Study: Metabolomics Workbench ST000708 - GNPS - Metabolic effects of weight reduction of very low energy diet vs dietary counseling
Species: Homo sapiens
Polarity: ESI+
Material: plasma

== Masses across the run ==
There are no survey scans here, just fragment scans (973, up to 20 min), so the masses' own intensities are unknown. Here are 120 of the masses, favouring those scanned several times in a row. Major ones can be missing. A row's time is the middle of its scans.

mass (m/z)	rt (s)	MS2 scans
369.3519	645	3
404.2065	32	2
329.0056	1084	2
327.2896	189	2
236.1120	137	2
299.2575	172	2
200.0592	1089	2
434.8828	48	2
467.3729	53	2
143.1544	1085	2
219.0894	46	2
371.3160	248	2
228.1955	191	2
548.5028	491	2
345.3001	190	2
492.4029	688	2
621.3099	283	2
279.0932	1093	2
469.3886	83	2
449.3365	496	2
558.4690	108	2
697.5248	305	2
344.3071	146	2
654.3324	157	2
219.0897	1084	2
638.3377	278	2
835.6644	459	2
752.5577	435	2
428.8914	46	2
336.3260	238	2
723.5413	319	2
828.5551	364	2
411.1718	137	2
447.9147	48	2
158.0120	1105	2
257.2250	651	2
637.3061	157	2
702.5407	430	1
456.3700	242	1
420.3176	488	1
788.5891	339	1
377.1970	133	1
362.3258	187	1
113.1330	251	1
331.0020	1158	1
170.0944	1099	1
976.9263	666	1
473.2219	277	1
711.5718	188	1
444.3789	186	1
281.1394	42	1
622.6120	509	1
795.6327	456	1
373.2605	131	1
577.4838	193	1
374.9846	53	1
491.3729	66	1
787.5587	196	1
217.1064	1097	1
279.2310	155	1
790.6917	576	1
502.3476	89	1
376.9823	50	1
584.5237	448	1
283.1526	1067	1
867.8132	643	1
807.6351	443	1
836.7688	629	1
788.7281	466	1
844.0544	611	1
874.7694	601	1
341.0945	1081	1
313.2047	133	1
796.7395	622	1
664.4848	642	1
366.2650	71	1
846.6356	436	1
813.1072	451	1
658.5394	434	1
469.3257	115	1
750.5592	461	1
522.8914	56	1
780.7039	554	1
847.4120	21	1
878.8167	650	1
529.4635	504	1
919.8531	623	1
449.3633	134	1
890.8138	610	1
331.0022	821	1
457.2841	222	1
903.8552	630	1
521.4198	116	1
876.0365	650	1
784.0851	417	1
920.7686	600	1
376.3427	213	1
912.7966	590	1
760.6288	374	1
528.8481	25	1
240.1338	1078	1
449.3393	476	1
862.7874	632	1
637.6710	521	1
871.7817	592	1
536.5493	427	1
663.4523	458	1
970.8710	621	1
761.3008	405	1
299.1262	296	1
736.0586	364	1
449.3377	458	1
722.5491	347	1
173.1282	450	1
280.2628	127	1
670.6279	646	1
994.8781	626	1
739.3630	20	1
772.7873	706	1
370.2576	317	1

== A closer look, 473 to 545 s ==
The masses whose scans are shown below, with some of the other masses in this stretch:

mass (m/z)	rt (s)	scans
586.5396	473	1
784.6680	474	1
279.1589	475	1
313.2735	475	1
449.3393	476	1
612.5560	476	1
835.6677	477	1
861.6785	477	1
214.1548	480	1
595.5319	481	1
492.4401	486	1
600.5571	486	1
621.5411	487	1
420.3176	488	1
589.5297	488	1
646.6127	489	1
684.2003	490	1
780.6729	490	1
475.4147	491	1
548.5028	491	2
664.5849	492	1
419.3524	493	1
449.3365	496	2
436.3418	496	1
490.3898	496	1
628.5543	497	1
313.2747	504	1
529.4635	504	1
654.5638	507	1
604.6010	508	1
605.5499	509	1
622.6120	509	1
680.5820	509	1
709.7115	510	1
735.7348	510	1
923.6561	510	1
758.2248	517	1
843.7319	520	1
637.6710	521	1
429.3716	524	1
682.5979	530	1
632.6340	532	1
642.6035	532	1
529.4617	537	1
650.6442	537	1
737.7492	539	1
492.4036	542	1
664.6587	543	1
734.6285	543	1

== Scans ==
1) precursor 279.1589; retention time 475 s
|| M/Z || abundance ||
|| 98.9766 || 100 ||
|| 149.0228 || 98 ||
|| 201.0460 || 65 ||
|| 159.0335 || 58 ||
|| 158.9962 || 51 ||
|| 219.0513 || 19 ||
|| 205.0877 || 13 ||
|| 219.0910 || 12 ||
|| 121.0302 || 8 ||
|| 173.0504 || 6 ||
Likely calcium adduct ion: CaC10H27N2O4+.

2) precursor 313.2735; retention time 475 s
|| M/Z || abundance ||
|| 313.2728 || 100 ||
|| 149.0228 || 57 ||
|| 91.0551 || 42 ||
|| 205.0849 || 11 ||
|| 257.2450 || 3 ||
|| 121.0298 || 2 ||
Composition C19H37O3+; not identified further. Possibly formed in the source.

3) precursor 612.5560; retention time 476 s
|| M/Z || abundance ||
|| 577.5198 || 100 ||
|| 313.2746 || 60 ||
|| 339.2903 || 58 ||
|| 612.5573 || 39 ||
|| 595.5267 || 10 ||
Level 3: DG 16:0_18:1 | C37H70O5 | [M+NH4]+.
Peak formulas, by exact mass: 612.5573 = C37H74NO5+ (precursor) | 595.5267 = C37H71O5+ loss of NH3 | 577.5198 = C37H69O4+ loss of H2O + NH3 | 339.2903 = C21H39O3+ | 313.2746 = C19H37O3+

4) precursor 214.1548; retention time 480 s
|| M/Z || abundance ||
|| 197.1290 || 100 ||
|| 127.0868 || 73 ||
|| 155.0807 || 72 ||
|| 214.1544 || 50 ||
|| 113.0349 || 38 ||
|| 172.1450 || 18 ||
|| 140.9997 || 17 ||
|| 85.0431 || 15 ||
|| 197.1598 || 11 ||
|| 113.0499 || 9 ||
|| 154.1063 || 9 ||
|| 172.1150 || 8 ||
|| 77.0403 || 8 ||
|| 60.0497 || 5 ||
Best ion formula, uncertain: C10H20N3O2+.
Peak formulas, by exact mass: 214.1544 = C10H20N3O2+ (precursor) | 197.1290 = C10H17N2O2+ loss of NH3 | 172.1450 = C8H18N3O+ loss of C2H2O | 155.0807 = C7H11N2O2+ loss of C3H9N | 127.0868 = C6H11N2O+ loss of C4H9NO | 113.0349 = C4H5N2O2+

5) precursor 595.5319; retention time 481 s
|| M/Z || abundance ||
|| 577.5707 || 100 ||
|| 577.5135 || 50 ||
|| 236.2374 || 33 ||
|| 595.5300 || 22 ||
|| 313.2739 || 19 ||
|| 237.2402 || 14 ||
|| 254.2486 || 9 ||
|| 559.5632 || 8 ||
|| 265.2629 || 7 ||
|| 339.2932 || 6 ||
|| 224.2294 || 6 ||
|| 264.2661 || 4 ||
Appears at about the same time as scan 3, and the two masses fit one molecule, C37H70O5, as [M+NH4]+ there and [M+H]+ here. So this ion is probably C37H71O5+.

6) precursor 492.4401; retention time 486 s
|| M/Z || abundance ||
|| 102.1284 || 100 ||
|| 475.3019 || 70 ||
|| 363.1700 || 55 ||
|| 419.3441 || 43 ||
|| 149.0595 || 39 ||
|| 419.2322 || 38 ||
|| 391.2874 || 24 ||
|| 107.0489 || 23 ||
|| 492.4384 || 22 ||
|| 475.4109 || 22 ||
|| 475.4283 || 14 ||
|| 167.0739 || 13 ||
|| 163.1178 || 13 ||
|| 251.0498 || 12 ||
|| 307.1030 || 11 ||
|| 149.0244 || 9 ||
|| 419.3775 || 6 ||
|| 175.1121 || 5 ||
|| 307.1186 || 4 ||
Best ion formula, uncertain: C31H58NO3+. Another ion of the same compound would help confirm this.

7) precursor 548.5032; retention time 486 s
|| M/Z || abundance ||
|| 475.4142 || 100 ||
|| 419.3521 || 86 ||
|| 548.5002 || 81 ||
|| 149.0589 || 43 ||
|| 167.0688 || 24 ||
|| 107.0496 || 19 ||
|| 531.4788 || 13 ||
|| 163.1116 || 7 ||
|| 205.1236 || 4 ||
Likely Irganox 1076, CCCCCCCCCCCCCCCCCCOC(=O)CCc1cc(C(C)(C)C)c(O)c(C(C)(C)C)c1 or a close isomer (C35H62O3, [M+NH4]+). Class: Fatty Acyls.
Peak formulas, by exact mass: 548.5002 = C35H66NO3+ (precursor) | 531.4788 = C35H63O3+ loss of NH3 | 475.4142 = C31H55O3+ loss of C4H11N | 419.3521 = C27H47O3+ | 205.1236 = C13H17O2+ | 163.1116 = C11H15O+ | 149.0589 = C9H9O2+ | 107.0496 = C7H7O+
Possible structures for C35H62O3 [M+NH4]+ (probability): Irganox 1076, CCCCCCCCCCCCCCCCCCOC(=O)CCc1cc(C(C)(C)C)c(O)c(C(C)(C)C)c1 0.39 | octadecyl 3-(2,3-ditert-butyl-4-hydroxyphenyl)propanoate, CCCCCCCCCCCCCCCCCCOC(=O)CCc1ccc(O)c(C(C)(C)C)c1C(C)(C)C 0.03 | none of these 0.58

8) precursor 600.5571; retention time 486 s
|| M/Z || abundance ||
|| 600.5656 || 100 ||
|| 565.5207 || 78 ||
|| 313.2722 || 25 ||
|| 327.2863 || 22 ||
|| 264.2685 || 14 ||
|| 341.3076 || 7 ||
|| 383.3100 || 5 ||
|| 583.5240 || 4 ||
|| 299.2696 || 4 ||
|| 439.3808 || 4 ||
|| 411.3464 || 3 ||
Mass differences fit H2O + NH3 to 565.5207. Tentative formulas, best first: C36H74NO5+, score 0.71. The first would be C36H70O5 as [M+NH4]+. If C36H74NO5+: peaks explained: 565.5207 C36H69O4+, 341.3076 C21H41O3+, 313.2722 C19H37O3+, 264.2685 C18H34N+. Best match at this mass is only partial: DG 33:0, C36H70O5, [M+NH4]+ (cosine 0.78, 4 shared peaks).

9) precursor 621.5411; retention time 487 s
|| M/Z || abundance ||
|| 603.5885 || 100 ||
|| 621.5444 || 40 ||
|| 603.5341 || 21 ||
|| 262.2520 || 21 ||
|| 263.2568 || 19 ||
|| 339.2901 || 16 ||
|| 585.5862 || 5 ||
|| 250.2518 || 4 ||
Best ion formula, uncertain: C39H73O5+. Some main peaks are unassigned, so the spectrum may be mixed.

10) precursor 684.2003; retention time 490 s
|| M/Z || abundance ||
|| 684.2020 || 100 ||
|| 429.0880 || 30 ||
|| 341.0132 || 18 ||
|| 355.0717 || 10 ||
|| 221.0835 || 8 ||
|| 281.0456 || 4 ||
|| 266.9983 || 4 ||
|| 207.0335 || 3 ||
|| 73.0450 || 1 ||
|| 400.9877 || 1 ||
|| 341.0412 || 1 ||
Reads as siloxane background ion.

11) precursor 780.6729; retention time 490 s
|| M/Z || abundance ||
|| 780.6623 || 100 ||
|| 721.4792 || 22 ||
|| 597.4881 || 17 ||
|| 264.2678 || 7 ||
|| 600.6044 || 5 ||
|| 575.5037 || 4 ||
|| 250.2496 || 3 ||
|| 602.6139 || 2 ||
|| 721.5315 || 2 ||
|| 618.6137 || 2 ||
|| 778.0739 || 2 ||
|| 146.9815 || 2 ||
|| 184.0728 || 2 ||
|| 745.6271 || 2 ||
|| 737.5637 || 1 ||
Composition C47H90NO7+; not identified further. A better scan would help confirm this.

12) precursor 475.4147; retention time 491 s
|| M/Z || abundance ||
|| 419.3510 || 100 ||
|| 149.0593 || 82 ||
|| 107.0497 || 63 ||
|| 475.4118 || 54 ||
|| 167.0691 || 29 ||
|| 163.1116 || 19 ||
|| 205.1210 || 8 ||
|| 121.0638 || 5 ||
Tentatively octadecyl 3-(3-tert-butyl-4-hydroxyphenyl)propanoate, CCCCCCCCCCCCCCCCCCOC(=O)CCc1ccc(O)c(C(C)(C)C)c1 or a related isomer (C31H54O3, [M+H]+). Class: Fatty Acyls.
Peak formulas, by exact mass: 475.4118 = C31H55O3+ (precursor) | 419.3510 = C27H47O3+ loss of C4H8 | 205.1210 = C13H17O2+ | 163.1116 = C11H15O+ | 149.0593 = C9H9O2+ | 121.0638 = C8H9O+ | 107.0497 = C7H7O+

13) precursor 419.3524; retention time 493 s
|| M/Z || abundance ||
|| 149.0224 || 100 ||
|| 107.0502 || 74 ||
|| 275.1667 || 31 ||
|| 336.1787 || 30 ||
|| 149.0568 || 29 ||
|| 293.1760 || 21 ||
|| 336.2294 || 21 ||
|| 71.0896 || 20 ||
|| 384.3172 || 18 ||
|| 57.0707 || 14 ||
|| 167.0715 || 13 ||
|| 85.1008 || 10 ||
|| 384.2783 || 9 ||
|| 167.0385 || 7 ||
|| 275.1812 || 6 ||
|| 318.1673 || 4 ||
Mass differences fit H2O + NH3 to 384.3172. By mass alone: 107.0502 C7H7O+, 85.1008 C6H13+, 57.0707 C4H9+. No confident formula. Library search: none.

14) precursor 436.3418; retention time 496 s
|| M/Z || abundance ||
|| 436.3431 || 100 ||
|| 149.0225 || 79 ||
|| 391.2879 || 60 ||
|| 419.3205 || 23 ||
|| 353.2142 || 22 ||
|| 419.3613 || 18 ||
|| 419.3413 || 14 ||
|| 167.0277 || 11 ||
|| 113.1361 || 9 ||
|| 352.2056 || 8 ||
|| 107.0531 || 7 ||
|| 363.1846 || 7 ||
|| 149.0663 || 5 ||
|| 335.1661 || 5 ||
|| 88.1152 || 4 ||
Best ion formula, uncertain: C26H46NO4+.

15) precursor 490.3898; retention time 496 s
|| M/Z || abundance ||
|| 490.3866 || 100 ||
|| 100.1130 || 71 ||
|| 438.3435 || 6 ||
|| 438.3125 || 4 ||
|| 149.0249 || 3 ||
Best ion formula, uncertain: C30H52NO4+. Class: Steroids and steroid derivatives.
Peak formulas, by exact mass: 490.3866 = C30H52NO4+ (precursor) | 100.1130 = C6H14N+
Possible structures for C30H51NO4 [M+H]+ (probability): CC1CCCN(C(=O)CCC(C)C2CCC3C4C(O)CC5CC(O)CCC5(C)C4CC(O)C23C)C1 0.09 | CCOC(=O)C1CCC2C3CCC4CC(O)C(OCC)CC4(C)C3C(NC3CCCCC3)CC12C 0.05 | CC(CCC(=O)NC1CCCCC1)C1CCC2C3C(O)CC4CC(O)CCC4(C)C3CC(O)C12C 0.04 | none of these 0.82

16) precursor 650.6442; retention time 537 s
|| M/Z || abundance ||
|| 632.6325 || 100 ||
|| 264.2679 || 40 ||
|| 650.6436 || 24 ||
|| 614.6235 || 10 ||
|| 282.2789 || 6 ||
Lipid: Cer 18:1;O2/24:0 (C42H83NO3, [M+H]+).
Peak formulas, by exact mass: 650.6436 = C42H84NO3+ (precursor) | 632.6325 = C42H82NO2+ loss of H2O | 614.6235 = C42H80NO+ loss of 2 H2O | 282.2789 = C18H36NO+ | 264.2679 = C18H34N+

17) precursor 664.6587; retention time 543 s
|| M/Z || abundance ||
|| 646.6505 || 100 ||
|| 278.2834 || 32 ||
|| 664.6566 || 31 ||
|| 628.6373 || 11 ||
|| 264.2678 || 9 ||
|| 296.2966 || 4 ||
Ion C43H86NO3+, likely [M+H]+ of C43H85NO3; structure open. Class: Sphingolipids.
Peak formulas, by exact mass: 664.6566 = C43H86NO3+ (precursor) | 646.6505 = C43H84NO2+ loss of H2O | 628.6373 = C43H82NO+ loss of 2 H2O | 296.2966 = C19H38NO+ | 278.2834 = C19H36N+ | 264.2678 = C18H34N+

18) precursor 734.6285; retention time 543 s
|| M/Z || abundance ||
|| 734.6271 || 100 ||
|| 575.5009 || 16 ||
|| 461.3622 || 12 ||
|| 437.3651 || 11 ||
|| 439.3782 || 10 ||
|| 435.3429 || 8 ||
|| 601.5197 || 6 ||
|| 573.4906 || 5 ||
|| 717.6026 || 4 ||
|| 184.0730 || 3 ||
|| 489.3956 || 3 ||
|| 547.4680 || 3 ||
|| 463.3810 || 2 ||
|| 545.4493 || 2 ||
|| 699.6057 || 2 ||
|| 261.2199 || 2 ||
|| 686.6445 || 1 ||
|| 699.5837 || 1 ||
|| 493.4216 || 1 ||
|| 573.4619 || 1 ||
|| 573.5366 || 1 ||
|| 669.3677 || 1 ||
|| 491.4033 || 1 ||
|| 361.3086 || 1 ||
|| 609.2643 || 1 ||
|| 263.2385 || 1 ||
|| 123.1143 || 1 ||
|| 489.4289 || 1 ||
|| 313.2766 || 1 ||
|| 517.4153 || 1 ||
Level 3: TG 42:3 | C45H80O6 | [M+NH4]+.
Peak formulas, by exact mass: 734.6271 = C45H84NO6+ (precursor) | 717.6026 = C45H81O6+ loss of NH3 | 601.5197 = C39H69O4+ | 575.5009 = C37H67O4+ | 573.5366 = C42H69+ | 573.4906 = C37H65O4+ | 489.4289 = C32H57O3+ | 489.3956 = C31H53O4+ | 463.3810 = C29H51O4+ | 461.3622 = C29H49O4+ | 439.3782 = C27H51O4+ | 437.3651 = C27H49O4+ | 361.3086 = C24H41O2+ | 263.2385 = C18H31O+ | 261.2199 = C18H29O+

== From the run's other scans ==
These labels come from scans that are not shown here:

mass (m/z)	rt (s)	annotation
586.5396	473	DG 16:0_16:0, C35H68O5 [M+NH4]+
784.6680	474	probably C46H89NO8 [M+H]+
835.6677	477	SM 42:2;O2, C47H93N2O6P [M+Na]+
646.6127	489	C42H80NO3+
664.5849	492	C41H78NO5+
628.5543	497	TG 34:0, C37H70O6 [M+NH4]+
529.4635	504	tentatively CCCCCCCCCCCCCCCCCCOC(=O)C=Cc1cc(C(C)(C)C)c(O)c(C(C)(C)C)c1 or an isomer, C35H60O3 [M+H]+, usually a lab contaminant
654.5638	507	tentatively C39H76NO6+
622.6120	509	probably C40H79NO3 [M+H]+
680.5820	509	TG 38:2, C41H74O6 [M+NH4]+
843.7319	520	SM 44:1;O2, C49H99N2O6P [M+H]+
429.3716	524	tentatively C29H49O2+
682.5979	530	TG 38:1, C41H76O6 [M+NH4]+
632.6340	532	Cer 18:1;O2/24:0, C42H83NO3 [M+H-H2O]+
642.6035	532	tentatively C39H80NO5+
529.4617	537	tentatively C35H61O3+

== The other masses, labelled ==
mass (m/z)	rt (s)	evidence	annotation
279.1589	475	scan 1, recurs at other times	probably a calcium adduct ion (perhaps background, or a peak's tail)
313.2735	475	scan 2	probably C19H37O3+
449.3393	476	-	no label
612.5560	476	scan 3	DG 16:0_18:1, C37H70O5 [M+NH4]+
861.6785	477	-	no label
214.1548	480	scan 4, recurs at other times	tentatively C10H20N3O2+ (perhaps background, or a peak's tail)
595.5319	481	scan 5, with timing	probably [M+H]+ of the molecule that gives 612.5560 (DG 16:0_18:1)
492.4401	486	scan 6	tentatively C31H58NO3+
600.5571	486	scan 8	no label
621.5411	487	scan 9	tentatively C39H73O5+ (the spectrum may be mixed)
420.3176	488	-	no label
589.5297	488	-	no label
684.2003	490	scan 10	probably a siloxane background ion
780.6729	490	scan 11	probably C47H90NO7+
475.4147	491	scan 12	tentatively octadecyl 3-(3-tert-butyl-4-hydroxyphenyl)propanoate or an isomer, C31H54O3 [M+H]+, usually a lab contaminant
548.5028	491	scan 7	likely Irganox 1076 or an isomer, C35H62O3 [M+NH4]+, usually a lab contaminant
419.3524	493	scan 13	no label
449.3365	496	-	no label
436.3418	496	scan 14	tentatively C26H46NO4+
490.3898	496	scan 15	tentatively C30H52NO4+
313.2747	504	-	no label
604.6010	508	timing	probably [M+H-H2O]+ of the molecule that gives 622.6120 (C40H79NO3)
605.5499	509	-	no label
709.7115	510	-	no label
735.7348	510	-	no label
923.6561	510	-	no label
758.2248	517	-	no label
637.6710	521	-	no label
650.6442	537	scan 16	Cer 18:1;O2/24:0, C42H83NO3 [M+H]+
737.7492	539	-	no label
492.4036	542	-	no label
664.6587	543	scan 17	probably C43H85NO3 [M+H]+
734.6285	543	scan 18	TG 42:3, C45H80O6 [M+NH4]+

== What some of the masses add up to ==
- At 476 s, 2 masses probably come from one molecule, DG 16:0_18:1 (C37H70O5): 612.5560 [M+NH4]+ and 595.5319 [M+H]+.
- At 509 s, 2 masses probably come from one molecule, C40H79NO3: 622.6120 [M+H]+ and 604.6010 [M+H-H2O]+.